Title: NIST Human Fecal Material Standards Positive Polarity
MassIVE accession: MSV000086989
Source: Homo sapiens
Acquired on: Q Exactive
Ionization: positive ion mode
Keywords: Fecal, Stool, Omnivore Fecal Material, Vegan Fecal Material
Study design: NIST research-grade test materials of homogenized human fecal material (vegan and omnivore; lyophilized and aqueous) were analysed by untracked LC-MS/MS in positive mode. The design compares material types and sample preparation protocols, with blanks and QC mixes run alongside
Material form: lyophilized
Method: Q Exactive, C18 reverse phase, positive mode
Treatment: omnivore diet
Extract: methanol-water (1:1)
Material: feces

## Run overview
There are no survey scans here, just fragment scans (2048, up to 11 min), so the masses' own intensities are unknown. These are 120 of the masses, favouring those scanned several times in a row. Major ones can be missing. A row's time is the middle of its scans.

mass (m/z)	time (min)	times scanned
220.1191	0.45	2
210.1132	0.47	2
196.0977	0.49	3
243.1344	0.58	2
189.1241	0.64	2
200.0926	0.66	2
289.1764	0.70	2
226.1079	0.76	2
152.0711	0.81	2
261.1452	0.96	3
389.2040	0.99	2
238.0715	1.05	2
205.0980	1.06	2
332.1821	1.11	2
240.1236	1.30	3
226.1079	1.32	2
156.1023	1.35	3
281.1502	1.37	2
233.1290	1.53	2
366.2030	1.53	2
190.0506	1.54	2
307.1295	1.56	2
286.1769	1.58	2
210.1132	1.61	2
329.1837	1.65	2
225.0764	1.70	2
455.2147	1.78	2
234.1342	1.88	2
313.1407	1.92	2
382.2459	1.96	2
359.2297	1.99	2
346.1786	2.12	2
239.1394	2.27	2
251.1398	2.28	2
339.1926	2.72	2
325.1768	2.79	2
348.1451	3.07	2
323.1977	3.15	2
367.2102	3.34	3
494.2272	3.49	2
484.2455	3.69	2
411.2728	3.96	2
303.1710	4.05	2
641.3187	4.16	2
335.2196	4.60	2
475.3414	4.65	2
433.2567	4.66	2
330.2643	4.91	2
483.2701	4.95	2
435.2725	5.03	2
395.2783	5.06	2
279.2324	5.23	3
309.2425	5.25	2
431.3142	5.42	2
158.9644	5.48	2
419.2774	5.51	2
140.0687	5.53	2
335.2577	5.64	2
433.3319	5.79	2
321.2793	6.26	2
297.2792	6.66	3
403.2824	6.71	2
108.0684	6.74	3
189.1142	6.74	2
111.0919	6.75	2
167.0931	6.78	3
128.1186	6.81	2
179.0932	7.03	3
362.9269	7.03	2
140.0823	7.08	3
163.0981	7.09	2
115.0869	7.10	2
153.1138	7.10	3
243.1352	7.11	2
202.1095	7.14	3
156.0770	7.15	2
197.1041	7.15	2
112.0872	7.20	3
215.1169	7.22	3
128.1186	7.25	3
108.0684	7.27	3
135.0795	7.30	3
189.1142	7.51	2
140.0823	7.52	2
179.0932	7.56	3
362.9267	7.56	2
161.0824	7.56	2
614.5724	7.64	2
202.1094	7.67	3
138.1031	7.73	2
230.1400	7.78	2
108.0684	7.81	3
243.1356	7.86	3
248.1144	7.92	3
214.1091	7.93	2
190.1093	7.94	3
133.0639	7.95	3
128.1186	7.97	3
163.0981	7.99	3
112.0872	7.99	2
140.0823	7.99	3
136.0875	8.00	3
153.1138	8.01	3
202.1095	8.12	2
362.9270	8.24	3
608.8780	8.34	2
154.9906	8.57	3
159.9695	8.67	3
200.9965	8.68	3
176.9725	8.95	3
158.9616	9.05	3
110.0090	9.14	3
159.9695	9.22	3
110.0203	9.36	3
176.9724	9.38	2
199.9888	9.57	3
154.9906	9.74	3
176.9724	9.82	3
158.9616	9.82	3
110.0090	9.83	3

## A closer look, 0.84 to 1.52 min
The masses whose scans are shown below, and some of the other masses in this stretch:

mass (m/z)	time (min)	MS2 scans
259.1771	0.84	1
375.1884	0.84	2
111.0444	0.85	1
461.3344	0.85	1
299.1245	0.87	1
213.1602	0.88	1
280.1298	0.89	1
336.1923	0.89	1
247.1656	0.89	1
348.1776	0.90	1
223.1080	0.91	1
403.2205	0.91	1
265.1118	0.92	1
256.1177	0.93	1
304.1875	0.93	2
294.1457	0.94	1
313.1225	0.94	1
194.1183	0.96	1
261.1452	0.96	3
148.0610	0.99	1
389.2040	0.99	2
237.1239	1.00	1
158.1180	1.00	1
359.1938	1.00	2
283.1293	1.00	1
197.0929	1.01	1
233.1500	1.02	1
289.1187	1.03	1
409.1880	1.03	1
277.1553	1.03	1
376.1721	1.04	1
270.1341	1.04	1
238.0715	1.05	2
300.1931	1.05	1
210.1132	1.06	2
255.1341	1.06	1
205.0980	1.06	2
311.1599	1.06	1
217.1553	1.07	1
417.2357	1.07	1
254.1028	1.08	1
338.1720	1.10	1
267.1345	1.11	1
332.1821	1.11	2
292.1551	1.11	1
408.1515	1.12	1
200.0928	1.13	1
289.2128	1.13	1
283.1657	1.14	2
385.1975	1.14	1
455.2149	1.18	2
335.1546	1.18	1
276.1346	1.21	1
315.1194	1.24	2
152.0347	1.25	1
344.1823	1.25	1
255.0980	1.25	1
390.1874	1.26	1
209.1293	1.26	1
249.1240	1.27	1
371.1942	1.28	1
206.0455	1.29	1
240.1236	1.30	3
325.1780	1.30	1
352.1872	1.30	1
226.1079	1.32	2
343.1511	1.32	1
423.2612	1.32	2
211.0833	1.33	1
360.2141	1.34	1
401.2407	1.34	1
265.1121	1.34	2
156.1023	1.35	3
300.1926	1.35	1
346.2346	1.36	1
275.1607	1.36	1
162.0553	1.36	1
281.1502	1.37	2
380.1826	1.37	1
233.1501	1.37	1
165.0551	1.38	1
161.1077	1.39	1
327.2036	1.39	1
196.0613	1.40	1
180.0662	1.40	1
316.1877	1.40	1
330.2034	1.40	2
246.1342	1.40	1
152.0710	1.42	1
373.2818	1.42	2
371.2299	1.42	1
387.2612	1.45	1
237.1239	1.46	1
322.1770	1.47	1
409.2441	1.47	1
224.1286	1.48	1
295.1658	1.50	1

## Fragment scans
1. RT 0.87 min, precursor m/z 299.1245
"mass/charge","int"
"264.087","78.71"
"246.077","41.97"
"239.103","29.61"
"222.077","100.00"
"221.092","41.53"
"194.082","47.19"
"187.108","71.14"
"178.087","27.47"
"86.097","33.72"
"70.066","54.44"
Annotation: Ion formula probably C13H19N2O6+. (p = 0.74).
Ranked candidates for C13H15NO6 [M+NH4]+: O=C(O)CCc1cc(O)c2n(c1=O)C(C(=O)O)CCC2 0.16 | none of these 0.84
Assigned peaks: 70.066 C4H8N+ | 86.097 C5H12N+ | 178.087 C10H12NO2+ | 187.108 C8H15N2O3+ | 194.082 C10H12NO3+ | 221.092 C11H13N2O3+ loss of C2H6O3 | 222.077 C11H12NO4+ loss of C2H7NO2 | 239.103 C11H15N2O4+ loss of C2H4O2 | 246.077 C13H12NO4+ loss of 2 H2O + NH3 | 264.087 C13H14NO5+ loss of H2O + NH3

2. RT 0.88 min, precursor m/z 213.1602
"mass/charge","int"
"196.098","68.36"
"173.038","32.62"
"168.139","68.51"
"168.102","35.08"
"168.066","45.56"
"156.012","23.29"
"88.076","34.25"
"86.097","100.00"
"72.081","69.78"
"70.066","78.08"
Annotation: Composition C11H21N2O2+; not identified further. Possibly formed in the source. (p = 0.95).
Assigned peaks: 70.066 C4H8N+ | 72.081 C4H10N+ | 86.097 C5H12N+ | 88.076 C4H10NO+ | 168.102 C9H14NO2+ loss of C2H7N | 168.139 C10H18NO+ loss of CH3NO

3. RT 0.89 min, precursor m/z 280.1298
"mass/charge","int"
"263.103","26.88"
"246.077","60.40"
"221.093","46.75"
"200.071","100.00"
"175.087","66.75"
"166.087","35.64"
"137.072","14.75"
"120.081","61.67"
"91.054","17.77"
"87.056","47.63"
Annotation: C13H17N3O4, seen as [M+H]+. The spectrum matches asparaginyl-phenylalanine, C(N)(=O)CC(N)C(=O)NC(Cc1ccccc1)C(=O)O (MSI level 2).
Assigned peaks: 87.056 C3H7N2O+ | 91.054 C7H7+ benzyl/tropylium | 120.081 C8H10N+ phenylalanine immonium | 166.087 C9H12NO2+ (piece *NC(Cc1ccccc1)C(=O)O) | 175.087 C10H11N2O+ | 200.071 C12H10NO2+ | 221.093 C11H13N2O3+ (piece *C(N)C(=O)NC(Cc1ccccc1)C(=O)O) | 263.103 C13H15N2O4+ loss of NH3

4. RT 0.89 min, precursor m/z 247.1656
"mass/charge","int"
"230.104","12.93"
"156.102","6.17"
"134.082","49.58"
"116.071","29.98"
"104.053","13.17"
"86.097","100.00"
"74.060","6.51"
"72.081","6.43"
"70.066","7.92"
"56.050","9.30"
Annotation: Composition C11H23N2O4+; not identified further. (p = 1.00).
Assigned peaks: 56.050 C3H6N+ | 70.066 C4H8N+ | 72.081 C4H10N+ | 74.060 C3H8NO+ | 86.097 C5H12N+ | 116.071 C5H10NO2+ | 134.082 C5H12NO3+ | 156.102 C8H14NO2+ loss of C3H9NO2

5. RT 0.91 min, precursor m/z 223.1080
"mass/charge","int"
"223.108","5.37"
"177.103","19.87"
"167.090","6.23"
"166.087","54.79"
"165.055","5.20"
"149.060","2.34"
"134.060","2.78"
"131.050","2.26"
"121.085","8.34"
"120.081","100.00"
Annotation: Glycyl-L-phenylalanine, C11H14N2O3, [M+H]+, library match (level 2). SMILES NCC(=O)NC(Cc1ccccc1)C(=O)O Stereochemistry is not determined.
Assigned peaks: 120.081 C8H10N+ phenylalanine immonium | 131.050 C9H7O+ loss of C2H8N2O2 | 149.060 C9H9O2+ (piece *C(Cc1ccccc1)C(=O)O) | 165.055 C9H9O3+ loss of C2H6N2 | 166.087 C9H12NO2+ (piece *NC(Cc1ccccc1)C(=O)O) | 177.103 C10H13N2O+ loss of CH2O2 | 223.108 C11H15N2O3+ precursor

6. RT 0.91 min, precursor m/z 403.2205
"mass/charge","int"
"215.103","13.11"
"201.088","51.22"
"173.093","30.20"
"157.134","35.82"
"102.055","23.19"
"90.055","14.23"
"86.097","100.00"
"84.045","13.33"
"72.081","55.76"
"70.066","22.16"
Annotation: Likely formula C17H30N4O7 ([M+H]+, ion C17H31N4O7+). (p = 0.95).
Assigned peaks: 70.066 C4H8N+ | 72.081 C4H10N+ | 84.045 C4H6NO+ | 86.097 C5H12N+ | 90.055 C3H8NO2+ | 102.055 C4H8NO2+ | 157.134 C8H17N2O+ | 173.093 C7H13N2O3+ | 201.088 C8H13N2O4+ | 215.103 C9H15N2O4+

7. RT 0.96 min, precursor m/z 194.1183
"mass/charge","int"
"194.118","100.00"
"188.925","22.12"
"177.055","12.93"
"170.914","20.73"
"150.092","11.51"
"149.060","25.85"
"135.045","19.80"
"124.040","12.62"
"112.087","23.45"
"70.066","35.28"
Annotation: Composition C11H16NO2+; not identified further. (p = 0.92).
Assigned peaks: 70.066 C4H8N+ | 124.040 C6H6NO2+ loss of C5H10 | 135.045 C8H7O2+ loss of C3H9N | 149.060 C9H9O2+ loss of C2H7N | 150.092 C9H12NO+ loss of C2H4O | 194.118 C11H16NO2+ precursor

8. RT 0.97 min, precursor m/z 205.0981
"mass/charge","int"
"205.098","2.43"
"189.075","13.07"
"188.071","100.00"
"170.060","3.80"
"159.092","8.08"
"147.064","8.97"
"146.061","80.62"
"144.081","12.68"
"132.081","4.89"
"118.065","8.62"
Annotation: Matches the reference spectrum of Tryptophan. Formula C11H12N2O2, ion [M+H]+, structure C(=O)(O)C(N)Cc1c[nH]c2ccccc12. The isomer O=C(O)CNCc1c[nH]c2ccccc12 fits about as well.
Assigned peaks: 118.065 C8H8N+ loss of C3H5NO2 | 132.081 C9H10N+ loss of C2H3NO2 | 144.081 C10H10N+ loss of CH3NO2 | 146.061 C9H8NO+ loss of C2H5NO | 159.092 C10H11N2+ loss of CH2O2 | 170.060 C11H8NO+ loss of H2O + NH3 | 188.071 C11H10NO2+ loss of NH3 | 205.098 C11H13N2O2+ precursor

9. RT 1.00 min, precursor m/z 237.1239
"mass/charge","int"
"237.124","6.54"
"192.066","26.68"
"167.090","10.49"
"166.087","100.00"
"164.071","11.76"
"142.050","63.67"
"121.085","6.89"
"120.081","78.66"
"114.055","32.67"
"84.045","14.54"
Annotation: Formula C12H16N2O3, ion [M+H]+. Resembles Ala-phe (CC(N)C(=O)NC(Cc1ccccc1)C(=O)O) but not peak for peak; possibly an isomer.
Assigned peaks: 120.081 C8H10N+ | 166.087 C9H12NO2+ loss of C3H5NO | 237.124 C12H17N2O3+ precursor

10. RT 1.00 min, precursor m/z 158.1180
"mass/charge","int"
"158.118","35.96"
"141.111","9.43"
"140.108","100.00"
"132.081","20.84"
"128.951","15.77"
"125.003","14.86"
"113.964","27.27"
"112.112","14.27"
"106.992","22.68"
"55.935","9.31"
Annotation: Composition C8H16NO2+; not identified further. (p = 1.00).
Assigned peaks: 112.112 C7H14N+ loss of CH2O2 | 140.108 C8H14NO+ loss of H2O | 158.118 C8H16NO2+ precursor

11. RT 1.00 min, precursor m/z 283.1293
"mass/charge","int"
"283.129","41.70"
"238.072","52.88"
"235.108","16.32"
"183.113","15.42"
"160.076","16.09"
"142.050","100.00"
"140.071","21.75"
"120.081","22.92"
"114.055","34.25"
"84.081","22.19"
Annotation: Composition C13H19N2O5+; not identified further. (p = 0.92).
Assigned peaks: 84.081 C5H10N+ | 114.055 C5H8NO2+ | 120.081 C8H10N+ | 140.071 C7H10NO2+ | 142.050 C6H8NO3+ | 160.076 C10H10NO+ | 183.113 C9H15N2O2+ | 235.108 C12H15N2O3+ loss of CH4O2 | 238.072 C11H12NO5+ loss of C2H7N | 283.129 C13H19N2O5+ precursor

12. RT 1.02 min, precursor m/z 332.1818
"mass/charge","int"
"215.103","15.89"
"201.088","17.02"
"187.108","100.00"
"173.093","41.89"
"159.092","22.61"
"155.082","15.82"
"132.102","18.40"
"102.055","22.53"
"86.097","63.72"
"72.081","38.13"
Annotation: Likely formula C14H25N3O6 ([M+H]+, ion C14H26N3O6+). (p = 0.97).
Ranked candidates for C14H25N3O6 [M+H]+: Asp-Val-Val, CC(C)C(NC(=O)C(NC(=O)C(N)CC(=O)O)C(C)C)C(=O)O 0.14 | none of these 0.86
Assigned peaks: 72.081 C4H10N+ | 86.097 C5H12N+ | 102.055 C4H8NO2+ | 132.102 C6H14NO2+ | 155.082 C7H11N2O2+ | 159.092 C10H11N2+ | 173.093 C7H13N2O3+ | 187.108 C8H15N2O3+ | 201.088 C8H13N2O4+ | 215.103 C9H15N2O4+

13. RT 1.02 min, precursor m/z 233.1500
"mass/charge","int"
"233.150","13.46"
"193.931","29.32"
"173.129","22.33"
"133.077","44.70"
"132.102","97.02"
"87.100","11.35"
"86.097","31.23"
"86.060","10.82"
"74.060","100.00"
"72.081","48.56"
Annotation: Composition C10H21N2O4+; not identified further. Possibly formed in the source. (p = 1.00).
Assigned peaks: 72.081 C4H10N+ | 74.060 C3H8NO+ | 86.060 C4H8NO+ | 86.097 C5H12N+ | 132.102 C6H14NO2+ | 133.077 C8H9N2+ | 173.129 C8H17N2O2+ loss of C2H4O2 | 233.150 C10H21N2O4+ precursor

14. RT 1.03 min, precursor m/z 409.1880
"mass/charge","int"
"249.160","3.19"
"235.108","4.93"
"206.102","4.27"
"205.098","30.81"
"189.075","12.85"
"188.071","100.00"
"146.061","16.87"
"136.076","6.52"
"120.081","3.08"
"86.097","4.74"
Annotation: Elutes with scan 8, and the two masses fit one molecule, C11H12N2O2, as [M+H]+ there and [2M+H]+ here. That would make the ion C22H25N4O4+.
Assigned peaks: 86.097 C5H12N+ | 136.076 C8H10NO+ | 146.061 C9H8NO+ | 188.071 C11H10NO2+ | 205.098 C11H13N2O2+ | 235.108 C12H15N2O3+

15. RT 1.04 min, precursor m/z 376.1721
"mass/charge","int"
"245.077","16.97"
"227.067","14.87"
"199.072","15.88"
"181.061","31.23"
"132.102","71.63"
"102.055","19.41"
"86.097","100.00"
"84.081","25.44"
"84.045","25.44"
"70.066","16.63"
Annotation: Likely formula C15H25N3O8 ([M+H]+, ion C15H26N3O8+). (p = 0.97).
Ranked candidates for C15H25N3O8 [M+H]+: Glu-Asp-Ile, CCC(C)C(NC(=O)C(CC(=O)O)NC(=O)C(N)CCC(=O)O)C(=O)O 0.06 | Glu-Asp-Leu, CC(C)CC(NC(=O)C(CC(=O)O)NC(=O)C(N)CCC(=O)O)C(=O)O 0.04 | none of these 0.90
Assigned peaks: 70.066 C4H8N+ | 84.045 C4H6NO+ | 84.081 C5H10N+ | 86.097 C5H12N+ | 102.055 C4H8NO2+ | 132.102 C6H14NO2+ | 181.061 C8H9N2O3+ | 199.072 C8H11N2O4+ | 227.067 C9H11N2O5+ | 245.077 C9H13N2O6+

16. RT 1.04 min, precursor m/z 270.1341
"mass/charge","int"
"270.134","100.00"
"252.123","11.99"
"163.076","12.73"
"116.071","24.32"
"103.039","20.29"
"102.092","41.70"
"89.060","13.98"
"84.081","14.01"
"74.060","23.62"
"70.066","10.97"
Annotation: Likely formula C13H19NO5 ([M+H]+, ion C13H20NO5+). (p = 0.80).
Assigned peaks: 70.066 C4H8N+ | 74.060 C3H8NO+ | 84.081 C5H10N+ | 89.060 C4H9O2+ | 102.092 C5H12NO+ | 103.039 C4H7O3+ | 116.071 C5H10NO2+ | 163.076 C10H11O2+ | 252.123 C13H18NO4+ loss of H2O | 270.134 C13H20NO5+ precursor

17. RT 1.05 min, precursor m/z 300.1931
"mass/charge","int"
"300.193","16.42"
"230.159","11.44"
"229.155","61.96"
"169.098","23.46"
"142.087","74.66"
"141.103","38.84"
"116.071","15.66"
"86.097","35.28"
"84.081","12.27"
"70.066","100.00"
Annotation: Composition C14H26N3O4+; not identified further. (p = 1.00).
Assigned peaks: 70.066 C4H8N+ | 84.081 C5H10N+ | 86.097 C5H12N+ | 116.071 C5H10NO2+ | 141.103 C7H13N2O+ | 142.087 C7H12NO2+ | 169.098 C8H13N2O2+ | 229.155 C11H21N2O3+ loss of C3H5NO | 300.193 C14H26N3O4+ precursor

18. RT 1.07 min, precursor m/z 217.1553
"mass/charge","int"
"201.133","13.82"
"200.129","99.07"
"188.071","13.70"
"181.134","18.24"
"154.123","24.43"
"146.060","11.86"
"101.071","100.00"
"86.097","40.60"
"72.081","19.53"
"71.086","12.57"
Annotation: Likely formula C10H20N2O3 ([M+H]+, ion C10H21N2O3+). (p = 0.98).
Ranked candidates for C10H20N2O3 [M+H]+: CCCCCC(=O)NC(CCN)C(=O)O (in silico) 0.21 | none of these 0.79
Assigned peaks: 71.086 C5H11+ | 72.081 C4H10N+ | 86.097 C5H12N+ | 101.071 C4H9N2O+ | 154.123 C9H16NO+ loss of CH5NO2 | 181.134 C10H17N2O+ loss of 2 H2O | 200.129 C10H18NO3+ loss of NH3

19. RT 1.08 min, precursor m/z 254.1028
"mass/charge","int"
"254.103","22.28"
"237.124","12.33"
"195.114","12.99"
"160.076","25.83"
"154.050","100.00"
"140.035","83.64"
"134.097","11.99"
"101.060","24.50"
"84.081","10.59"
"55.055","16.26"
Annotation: Likely formula C12H15NO5 ([M+H]+, ion C12H16NO5+). (p = 0.77).
Assigned peaks: 55.055 C4H7+ | 84.081 C5H10N+ | 101.060 C5H9O2+ | 134.097 C9H12N+ | 140.035 C6H6NO3+ | 154.050 C7H8NO3+ | 160.076 C10H10NO+ loss of C2H6O4 | 254.103 C12H16NO5+ precursor

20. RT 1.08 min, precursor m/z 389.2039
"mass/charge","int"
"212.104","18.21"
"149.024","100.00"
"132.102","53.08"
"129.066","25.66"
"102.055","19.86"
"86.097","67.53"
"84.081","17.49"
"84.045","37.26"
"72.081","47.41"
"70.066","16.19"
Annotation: Likely formula C16H28N4O7 ([M+H]+, ion C16H29N4O7+). (p = 0.90).
Assigned peaks: 70.066 C4H8N+ | 72.081 C4H10N+ | 84.045 C4H6NO+ | 84.081 C5H10N+ | 86.097 C5H12N+ | 102.055 C4H8NO2+ | 129.066 C5H9N2O2+ | 132.102 C6H14NO2+ | 149.024 C8H5O3+ | 212.104 C9H14N3O3+

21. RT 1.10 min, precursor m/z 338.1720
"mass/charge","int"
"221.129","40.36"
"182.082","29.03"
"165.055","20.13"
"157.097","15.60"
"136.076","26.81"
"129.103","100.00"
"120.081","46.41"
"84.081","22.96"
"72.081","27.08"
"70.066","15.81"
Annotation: Likely formula C16H23N3O5 ([M+H]+, ion C16H24N3O5+). (p = 0.97).
Ranked candidates for C16H23N3O5 [M+H]+: Gly-Val-Tyr, CC(C)C(NC(=O)CN)C(=O)NC(Cc1ccc(O)cc1)C(=O)O 0.19 | Val-Gly-Tyr, CC(C)C(N)C(=O)NCC(=O)NC(Cc1ccc(O)cc1)C(=O)O 0.04 | none of these 0.77
Assigned peaks: 70.066 C4H8N+ | 72.081 C4H10N+ | 84.081 C5H10N+ | 120.081 C8H10N+ | 129.103 C6H13N2O+ | 136.076 C8H10NO+ | 157.097 C7H13N2O2+ | 165.055 C9H9O3+ | 182.082 C9H12NO3+ | 221.129 C12H17N2O2+

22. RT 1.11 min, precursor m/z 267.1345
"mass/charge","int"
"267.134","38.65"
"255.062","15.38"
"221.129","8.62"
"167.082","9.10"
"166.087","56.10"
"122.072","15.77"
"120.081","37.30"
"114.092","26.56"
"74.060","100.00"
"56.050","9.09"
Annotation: C13H18N2O4, [M+H]+: H-Thr-Phe-OH or an isomer (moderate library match). CC(O)C(N)C(=O)NC(Cc1ccccc1)C(=O)O.
Assigned peaks: 56.050 C3H6N+ | 74.060 C3H8NO+ | 120.081 C8H10N+ | 166.087 C9H12NO2+ | 221.129 C12H17N2O2+ loss of CH2O2 | 267.134 C13H19N2O4+ precursor

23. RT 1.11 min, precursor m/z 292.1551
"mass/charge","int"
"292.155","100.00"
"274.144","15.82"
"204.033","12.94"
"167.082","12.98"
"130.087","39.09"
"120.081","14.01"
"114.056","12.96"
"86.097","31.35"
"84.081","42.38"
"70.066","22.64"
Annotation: Ion formula probably C16H22NO4+. (p = 0.78).
Assigned peaks: 70.066 C4H8N+ | 84.081 C5H10N+ | 86.097 C5H12N+ | 114.056 C5H8NO2+ | 120.081 C8H10N+ | 130.087 C6H12NO2+ | 274.144 C16H20NO3+ loss of H2O | 292.155 C16H22NO4+ precursor

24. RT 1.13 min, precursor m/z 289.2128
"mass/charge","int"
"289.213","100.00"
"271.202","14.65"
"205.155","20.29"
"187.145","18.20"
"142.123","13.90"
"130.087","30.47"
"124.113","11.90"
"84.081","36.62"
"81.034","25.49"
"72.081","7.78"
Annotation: Likely formula C14H28N2O4 ([M+H]+, ion C14H29N2O4+). (p = 0.95).
Assigned peaks: 72.081 C4H10N+ | 81.034 C5H5O+ | 84.081 C5H10N+ | 124.113 C8H14N+ | 130.087 C6H12NO2+ | 142.123 C8H16NO+ | 187.145 C9H19N2O2+ | 205.155 C9H21N2O3+ loss of C5H8O | 271.202 C14H27N2O3+ loss of H2O | 289.213 C14H29N2O4+ precursor

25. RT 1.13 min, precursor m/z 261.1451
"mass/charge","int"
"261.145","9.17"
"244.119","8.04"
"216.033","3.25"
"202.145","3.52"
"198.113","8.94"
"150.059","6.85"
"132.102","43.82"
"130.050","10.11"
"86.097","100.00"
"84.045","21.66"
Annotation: [M+H]+ of gamma-Glutamylleucine (C11H20N2O5); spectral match. CC(C)CC(NC(=O)CCC(N)C(=O)O)C(=O)O A positional isomer or stereoisomer could give the same spectrum.
Assigned peaks: 84.045 C4H6NO+ | 86.097 C5H12N+ | 130.050 C5H8NO3+ | 132.102 C6H14NO2+ | 198.113 C10H16NO3+ loss of CH5NO2 | 244.119 C11H18NO5+ loss of NH3 | 261.145 C11H21N2O5+ precursor

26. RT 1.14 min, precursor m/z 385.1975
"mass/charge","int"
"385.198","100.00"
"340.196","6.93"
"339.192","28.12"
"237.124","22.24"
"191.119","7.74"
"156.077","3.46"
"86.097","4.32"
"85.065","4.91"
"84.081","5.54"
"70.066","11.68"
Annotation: Level 4: C18H28N2O7 | [M+H]+.
Assigned peaks: 70.066 C4H8N+ | 84.081 C5H10N+ | 85.065 C5H9O+ | 86.097 C5H12N+ | 191.119 C11H15N2O+ | 237.124 C12H17N2O3+ | 339.192 C17H27N2O5+ loss of CH2O2 | 385.198 C18H29N2O7+ precursor

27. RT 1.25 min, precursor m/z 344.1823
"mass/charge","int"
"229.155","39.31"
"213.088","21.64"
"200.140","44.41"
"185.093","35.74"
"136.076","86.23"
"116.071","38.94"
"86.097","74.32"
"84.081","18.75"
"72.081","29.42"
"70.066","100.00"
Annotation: Composition C15H26N3O6+; not identified further. Another ion of the same compound would help confirm this. (p = 0.97).
Assigned peaks: 70.066 C4H8N+ | 72.081 C4H10N+ | 84.081 C5H10N+ | 86.097 C5H12N+ | 116.071 C5H10NO2+ | 136.076 C8H10NO+ | 185.093 C8H13N2O3+ | 200.140 C9H18N3O2+ | 213.088 C9H13N2O4+ | 229.155 C11H21N2O3+

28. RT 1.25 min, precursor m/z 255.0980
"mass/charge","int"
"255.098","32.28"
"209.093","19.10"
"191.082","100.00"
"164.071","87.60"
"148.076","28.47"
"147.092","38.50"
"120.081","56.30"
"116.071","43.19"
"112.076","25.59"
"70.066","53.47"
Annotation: Composition C11H15N2O5+; not identified further. (p = 0.99).
Assigned peaks: 70.066 C4H8N+ | 112.076 C6H10NO+ | 116.071 C5H10NO2+ | 120.081 C8H10N+ | 147.092 C9H11N2+ | 148.076 C9H10NO+ | 164.071 C9H10NO2+ loss of C2H5NO3 | 191.082 C10H11N2O2+ loss of CH2O2 + H2O | 209.093 C10H13N2O3+ loss of CH2O2 | 255.098 C11H15N2O5+ precursor

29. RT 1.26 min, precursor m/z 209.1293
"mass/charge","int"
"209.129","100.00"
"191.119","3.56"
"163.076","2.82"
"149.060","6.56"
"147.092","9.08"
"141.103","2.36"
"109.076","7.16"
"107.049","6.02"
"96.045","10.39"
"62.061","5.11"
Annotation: Composition C11H17N2O2+; not identified further. (p = 0.92).
Assigned peaks: 62.061 C2H8NO+ | 96.045 C5H6NO+ | 107.049 C7H7O+ | 109.076 C6H9N2+ | 141.103 C7H13N2O+ loss of C4H4O | 147.092 C9H11N2+ loss of C2H6O2 | 149.060 C9H9O2+ loss of C2H8N2 | 163.076 C10H11O2+ loss of CH6N2 | 191.119 C11H15N2O+ loss of H2O | 209.129 C11H17N2O2+ precursor

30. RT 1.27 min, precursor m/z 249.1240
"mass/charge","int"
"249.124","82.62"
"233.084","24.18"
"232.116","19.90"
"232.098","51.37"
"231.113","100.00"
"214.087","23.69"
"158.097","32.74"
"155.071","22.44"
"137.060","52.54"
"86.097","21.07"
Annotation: Composition C13H17N2O3+; not identified further. (p = 0.97).
Assigned peaks: 86.097 C5H12N+ | 137.060 C8H9O2+ | 155.071 C8H11O3+ loss of C5H6N2 | 158.097 C11H12N+ loss of C2H5NO3 | 214.087 C13H12NO2+ loss of H2O + NH3 | 231.113 C13H15N2O2+ loss of H2O | 232.098 C13H14NO3+ loss of NH3 | 249.124 C13H17N2O3+ precursor

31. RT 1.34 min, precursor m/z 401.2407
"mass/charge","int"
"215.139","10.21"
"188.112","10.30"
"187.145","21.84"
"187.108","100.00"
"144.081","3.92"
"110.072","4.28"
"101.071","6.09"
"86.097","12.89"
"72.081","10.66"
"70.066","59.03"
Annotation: Likely formula C18H32N4O6 ([M+H]+, ion C18H33N4O6+). (p = 0.99).
Ranked candidates for C18H32N4O6 [M+H]+: CCC(C)C(NC(=O)C(N)C(C)O)C(=O)N1CCCC1C(=O)NC(C)C(=O)O (in silico) 0.08 | CC(C)CC(NC(=O)C(N)C(C)O)C(=O)N1CCCC1C(=O)NC(C)C(=O)O (in silico) 0.06 | none of these 0.86
Assigned peaks: 70.066 C4H8N+ | 72.081 C4H10N+ | 86.097 C5H12N+ | 101.071 C4H9N2O+ | 110.072 C5H8N3+ | 187.108 C8H15N2O3+ | 187.145 C9H19N2O2+ | 215.139 C10H19N2O3+

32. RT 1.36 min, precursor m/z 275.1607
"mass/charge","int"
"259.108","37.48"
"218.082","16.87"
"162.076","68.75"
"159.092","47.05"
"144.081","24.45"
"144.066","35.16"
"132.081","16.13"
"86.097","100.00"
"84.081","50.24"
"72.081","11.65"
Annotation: Likely formula C12H22N2O5 ([M+H]+, ion C12H23N2O5+). (p = 0.95). Likely class: Carboxylic acids and derivatives.
Assigned peaks: 72.081 C4H10N+ | 84.081 C5H10N+ | 86.097 C5H12N+ | 132.081 C9H10N+ | 144.066 C6H10NO3+ | 144.081 C10H10N+ | 159.092 C10H11N2+ | 162.076 C6H12NO4+

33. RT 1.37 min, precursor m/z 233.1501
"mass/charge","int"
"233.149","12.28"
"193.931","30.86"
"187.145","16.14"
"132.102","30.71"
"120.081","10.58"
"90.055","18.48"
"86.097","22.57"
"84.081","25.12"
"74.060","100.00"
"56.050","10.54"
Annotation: Likely formula C10H20N2O4 ([M+H]+, ion C10H21N2O4+). (p = 0.99).
Ranked candidates for C10H20N2O4 [M+H]+: Thr-Ile, CCC(C)C(NC(=O)C(N)C(C)O)C(=O)O 0.07 | Threonylleucine, CC(C)CC(NC(=O)C(N)C(C)O)C(=O)O 0.04 | none of these 0.89
Assigned peaks: 56.050 C3H6N+ | 74.060 C3H8NO+ | 84.081 C5H10N+ | 86.097 C5H12N+ | 90.055 C3H8NO2+ | 120.081 C8H10N+ | 132.102 C6H14NO2+ | 187.145 C9H19N2O2+ loss of CH2O2 | 233.149 C10H21N2O4+ precursor

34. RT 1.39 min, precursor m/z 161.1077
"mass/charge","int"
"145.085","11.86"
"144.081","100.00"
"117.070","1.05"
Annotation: Likely formula C10H12N2 ([M+H]+, ion C10H13N2+). (p = 0.97).
Ranked candidates for C10H12N2 [M+H]+: Tryptamine, NCCc1c[nH]c2ccccc12 0.20 | none of these 0.80
Assigned peaks: 144.081 C10H10N+ loss of NH3

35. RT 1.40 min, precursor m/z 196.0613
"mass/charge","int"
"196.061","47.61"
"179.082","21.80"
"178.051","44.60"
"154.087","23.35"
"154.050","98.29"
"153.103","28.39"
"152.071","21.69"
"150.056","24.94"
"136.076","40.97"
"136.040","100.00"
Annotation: Likely formula C9H9NO4 ([M+H]+, ion C9H10NO4+). (p = 0.97).
Ranked candidates for C9H9NO4 [M+H]+: N-Acetyl Mesalazine, CC(=O)Nc1ccc(O)c(C(=O)O)c1 0.10 | none of these 0.90
Assigned peaks: 136.040 C7H6NO2+ loss of C2H4O2 | 150.056 C8H8NO2+ loss of CH2O2 | 152.071 C8H10NO2+ loss of CO2 | 154.050 C7H8NO3+ loss of C2H2O | 178.051 C9H8NO3+ loss of H2O | 196.061 C9H10NO4+ precursor

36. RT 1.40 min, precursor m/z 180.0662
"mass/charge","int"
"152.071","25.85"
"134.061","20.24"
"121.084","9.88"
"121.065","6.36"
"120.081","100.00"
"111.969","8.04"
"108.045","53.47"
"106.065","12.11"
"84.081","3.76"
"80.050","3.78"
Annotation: Composition C9H10NO3+; not identified further. (p = 0.99).
Ranked candidates: 2-[2-formyl-5-(hydroxymethyl)pyrrol-1-yl]propanoic acid, CC(C(=O)O)n1c(C=O)ccc1CO as [M+H-H2O]+ (in silico) 0.12 | CC1C(=O)OCc2ccc(C=O)n21 as [M+H]+ 0.08 | none of these 0.80
Assigned peaks: 106.065 C7H8N+ loss of C2H2O3 | 108.045 C6H6NO+ loss of C3H4O2 | 121.065 C8H9O+ loss of CHNO2 | 134.061 C8H8NO+ loss of CH2O2 | 152.071 C8H10NO2+ loss of CO

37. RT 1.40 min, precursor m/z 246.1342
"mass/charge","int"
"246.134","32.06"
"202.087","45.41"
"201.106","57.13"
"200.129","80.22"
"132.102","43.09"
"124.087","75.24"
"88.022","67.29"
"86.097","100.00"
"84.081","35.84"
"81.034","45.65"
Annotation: Composition C11H20NO5+; not identified further. (p = 0.98).
Ranked candidates for C11H19NO5 [M+H]+: 2-(4-carboxybutanoylamino)-4-methylpentanoic acid, CC(C)CC(NC(=O)CCCC(=O)O)C(=O)O 0.14 | none of these 0.86
Assigned peaks: 81.034 C5H5O+ | 84.081 C5H10N+ | 86.097 C5H12N+ | 132.102 C6H14NO2+ | 200.129 C10H18NO3+ loss of CH2O2 | 246.134 C11H20NO5+ precursor

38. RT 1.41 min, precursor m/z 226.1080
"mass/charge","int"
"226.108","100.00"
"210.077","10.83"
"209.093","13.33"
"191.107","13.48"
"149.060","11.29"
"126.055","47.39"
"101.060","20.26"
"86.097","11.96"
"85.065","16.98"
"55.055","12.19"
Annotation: Likely formula C11H15NO4 ([M+H]+, ion C11H16NO4+). (p = 0.91).
Assigned peaks: 55.055 C4H7+ | 85.065 C5H9O+ | 86.097 C5H12N+ | 101.060 C5H9O2+ | 126.055 C6H8NO2+ | 149.060 C9H9O2+ loss of C2H7NO2 | 210.077 C10H12NO4+ loss of CH4 | 226.108 C11H16NO4+ precursor

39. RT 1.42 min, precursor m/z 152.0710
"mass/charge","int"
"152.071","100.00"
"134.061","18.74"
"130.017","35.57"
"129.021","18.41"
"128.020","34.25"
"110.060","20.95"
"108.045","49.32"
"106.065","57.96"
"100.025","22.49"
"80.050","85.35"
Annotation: Composition C8H10NO2+; not identified further. Possibly formed in the source. (p = 0.98).
Assigned peaks: 80.050 C5H6N+ loss of C3H4O2 | 106.065 C7H8N+ loss of CH2O2 | 108.045 C6H6NO+ loss of C2H4O | 110.060 C6H8NO+ loss of C2H2O | 134.061 C8H8NO+ loss of H2O | 152.071 C8H10NO2+ precursor

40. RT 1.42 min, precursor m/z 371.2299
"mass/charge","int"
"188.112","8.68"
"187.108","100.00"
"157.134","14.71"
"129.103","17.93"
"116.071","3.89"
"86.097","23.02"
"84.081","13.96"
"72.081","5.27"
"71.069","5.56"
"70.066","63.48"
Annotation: Likely formula C17H30N4O5 ([M+H]+, ion C17H31N4O5+). (p = 0.98).
Assigned peaks: 70.066 C4H8N+ | 72.081 C4H10N+ | 84.081 C5H10N+ | 86.097 C5H12N+ | 129.103 C6H13N2O+ | 157.134 C8H17N2O+ | 187.108 C8H15N2O3+

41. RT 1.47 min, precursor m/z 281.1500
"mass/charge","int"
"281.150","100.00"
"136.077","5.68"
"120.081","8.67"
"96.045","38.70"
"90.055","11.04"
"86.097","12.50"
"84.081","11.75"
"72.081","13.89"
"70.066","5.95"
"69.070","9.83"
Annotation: Composition C14H21N2O4+; not identified further. (p = 0.99). Likely class: Carboxylic acids and derivatives.
Assigned peaks: 69.070 C5H9+ | 70.066 C4H8N+ | 72.081 C4H10N+ | 84.081 C5H10N+ | 86.097 C5H12N+ | 90.055 C3H8NO2+ | 96.045 C5H6NO+ | 120.081 C8H10N+ | 136.077 C8H10NO+ | 281.150 C14H21N2O4+ precursor

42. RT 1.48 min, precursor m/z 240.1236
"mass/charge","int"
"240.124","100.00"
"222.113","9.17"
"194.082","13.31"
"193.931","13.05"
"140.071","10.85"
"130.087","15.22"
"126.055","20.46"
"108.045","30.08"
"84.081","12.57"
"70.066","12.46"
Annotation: Likely formula C12H17NO4 ([M+H]+, ion C12H18NO4+). (p = 0.82).
Assigned peaks: 70.066 C4H8N+ | 84.081 C5H10N+ | 108.045 C6H6NO+ | 126.055 C6H8NO2+ | 130.087 C6H12NO2+ | 140.071 C7H10NO2+ | 194.082 C10H12NO3+ loss of C2H6O | 222.113 C12H16NO3+ loss of H2O | 240.124 C12H18NO4+ precursor

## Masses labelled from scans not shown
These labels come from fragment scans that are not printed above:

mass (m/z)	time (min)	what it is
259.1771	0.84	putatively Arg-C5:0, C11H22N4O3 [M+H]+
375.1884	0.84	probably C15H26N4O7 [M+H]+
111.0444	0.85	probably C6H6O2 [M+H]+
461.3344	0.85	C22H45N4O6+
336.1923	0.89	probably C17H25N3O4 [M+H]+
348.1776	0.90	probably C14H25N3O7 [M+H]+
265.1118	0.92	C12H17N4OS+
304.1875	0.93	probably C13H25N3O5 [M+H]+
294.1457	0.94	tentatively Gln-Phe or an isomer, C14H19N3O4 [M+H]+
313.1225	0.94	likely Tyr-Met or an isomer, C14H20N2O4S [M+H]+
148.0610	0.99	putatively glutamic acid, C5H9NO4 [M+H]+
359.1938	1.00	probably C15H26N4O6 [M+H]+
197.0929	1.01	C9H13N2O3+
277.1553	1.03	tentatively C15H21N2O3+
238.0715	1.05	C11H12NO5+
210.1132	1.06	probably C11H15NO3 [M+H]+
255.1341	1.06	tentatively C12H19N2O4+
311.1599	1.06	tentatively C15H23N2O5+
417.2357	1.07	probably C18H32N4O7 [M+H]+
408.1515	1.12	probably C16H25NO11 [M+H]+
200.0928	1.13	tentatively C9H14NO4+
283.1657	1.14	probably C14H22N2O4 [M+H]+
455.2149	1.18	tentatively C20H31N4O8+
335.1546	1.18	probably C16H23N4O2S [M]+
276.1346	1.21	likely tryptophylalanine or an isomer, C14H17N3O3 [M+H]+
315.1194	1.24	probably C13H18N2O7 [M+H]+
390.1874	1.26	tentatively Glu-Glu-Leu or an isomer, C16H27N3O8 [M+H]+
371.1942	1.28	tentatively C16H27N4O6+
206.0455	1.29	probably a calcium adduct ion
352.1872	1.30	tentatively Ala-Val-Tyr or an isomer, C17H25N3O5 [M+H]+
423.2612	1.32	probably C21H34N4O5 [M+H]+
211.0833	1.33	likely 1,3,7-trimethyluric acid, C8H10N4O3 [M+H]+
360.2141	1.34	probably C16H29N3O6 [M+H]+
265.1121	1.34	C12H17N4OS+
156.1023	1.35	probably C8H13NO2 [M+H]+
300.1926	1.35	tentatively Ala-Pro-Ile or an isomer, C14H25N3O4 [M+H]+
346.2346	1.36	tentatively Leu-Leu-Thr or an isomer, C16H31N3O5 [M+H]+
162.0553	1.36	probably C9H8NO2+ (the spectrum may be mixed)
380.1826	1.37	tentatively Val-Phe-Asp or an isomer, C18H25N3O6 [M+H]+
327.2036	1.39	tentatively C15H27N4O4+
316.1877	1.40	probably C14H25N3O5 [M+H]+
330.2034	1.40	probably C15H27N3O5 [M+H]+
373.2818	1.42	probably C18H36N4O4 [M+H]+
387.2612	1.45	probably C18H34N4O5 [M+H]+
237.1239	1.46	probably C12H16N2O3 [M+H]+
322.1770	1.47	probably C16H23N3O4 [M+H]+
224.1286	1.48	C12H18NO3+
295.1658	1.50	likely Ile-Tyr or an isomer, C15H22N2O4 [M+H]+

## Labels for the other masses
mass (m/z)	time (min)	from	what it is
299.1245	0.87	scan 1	tentatively C13H19N2O6+
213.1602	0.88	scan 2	C11H21N2O2+
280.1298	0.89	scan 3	putatively asparaginyl-phenylalanine, C13H17N3O4 [M+H]+
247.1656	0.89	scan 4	C11H23N2O4+
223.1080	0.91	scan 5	putatively Glycyl-L-phenylalanine, C11H14N2O3 [M+H]+
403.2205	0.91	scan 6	probably C17H30N4O7 [M+H]+
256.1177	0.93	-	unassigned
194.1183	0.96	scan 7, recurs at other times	C11H16NO2+ (perhaps background, or a peak's tail)
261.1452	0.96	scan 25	putatively gamma-Glutamylleucine or an isomer, C11H20N2O5 [M+H]+
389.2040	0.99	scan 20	probably C16H28N4O7 [M+H]+
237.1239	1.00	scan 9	tentatively Ala-phe or an isomer, C12H16N2O3 [M+H]+
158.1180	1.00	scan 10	C8H16NO2+
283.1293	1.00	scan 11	C13H19N2O5+
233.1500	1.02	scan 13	C10H21N2O4+
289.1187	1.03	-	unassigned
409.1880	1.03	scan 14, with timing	probably [2M+H]+ of the molecule that gives 205.0980 (putatively Tryptophan or an isomer)
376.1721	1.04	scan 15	probably C15H25N3O8 [M+H]+
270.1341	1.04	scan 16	probably C13H19NO5 [M+H]+
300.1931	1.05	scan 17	C14H26N3O4+
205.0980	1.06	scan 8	putatively Tryptophan or an isomer, C11H12N2O2 [M+H]+
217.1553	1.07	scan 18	probably C10H20N2O3 [M+H]+
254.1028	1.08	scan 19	probably C12H15NO5 [M+H]+
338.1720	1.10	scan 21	probably C16H23N3O5 [M+H]+
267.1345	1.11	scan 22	tentatively H-Thr-Phe-OH or an isomer, C13H18N2O4 [M+H]+
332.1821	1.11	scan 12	probably C14H25N3O6 [M+H]+
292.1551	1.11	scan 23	tentatively C16H22NO4+
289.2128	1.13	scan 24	probably C14H28N2O4 [M+H]+
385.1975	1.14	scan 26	probably C18H28N2O7 [M+H]+
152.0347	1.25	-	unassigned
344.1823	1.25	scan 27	probably C15H26N3O6+
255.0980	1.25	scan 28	C11H15N2O5+
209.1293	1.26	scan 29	C11H17N2O2+
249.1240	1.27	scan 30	C13H17N2O3+
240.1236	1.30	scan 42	probably C12H17NO4 [M+H]+
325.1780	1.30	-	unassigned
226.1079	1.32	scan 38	probably C11H15NO4 [M+H]+
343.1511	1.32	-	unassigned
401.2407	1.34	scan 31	probably C18H32N4O6 [M+H]+
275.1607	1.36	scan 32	probably C12H22N2O5 [M+H]+
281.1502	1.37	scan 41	C14H21N2O4+
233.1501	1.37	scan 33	probably C10H20N2O4 [M+H]+
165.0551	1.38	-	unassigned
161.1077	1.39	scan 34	probably C10H12N2 [M+H]+
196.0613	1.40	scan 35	probably C9H9NO4 [M+H]+
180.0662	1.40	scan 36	C9H10NO3+
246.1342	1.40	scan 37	C11H20NO5+
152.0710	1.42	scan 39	C8H10NO2+
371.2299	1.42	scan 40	probably C17H30N4O5 [M+H]+
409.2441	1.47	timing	probably [M+Na]+ of the molecule that gives 387.2612 (C18H34N4O5)

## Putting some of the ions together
- At 1.06 min, 2 masses probably come from one molecule, putatively Tryptophan or an isomer (C11H12N2O2): 205.0980 [M+H]+ and 409.1880 [2M+H]+.
- At 1.45 min, 2 masses probably come from one molecule, C18H34N4O5: 387.2612 [M+H]+ and 409.2441 [M+Na]+.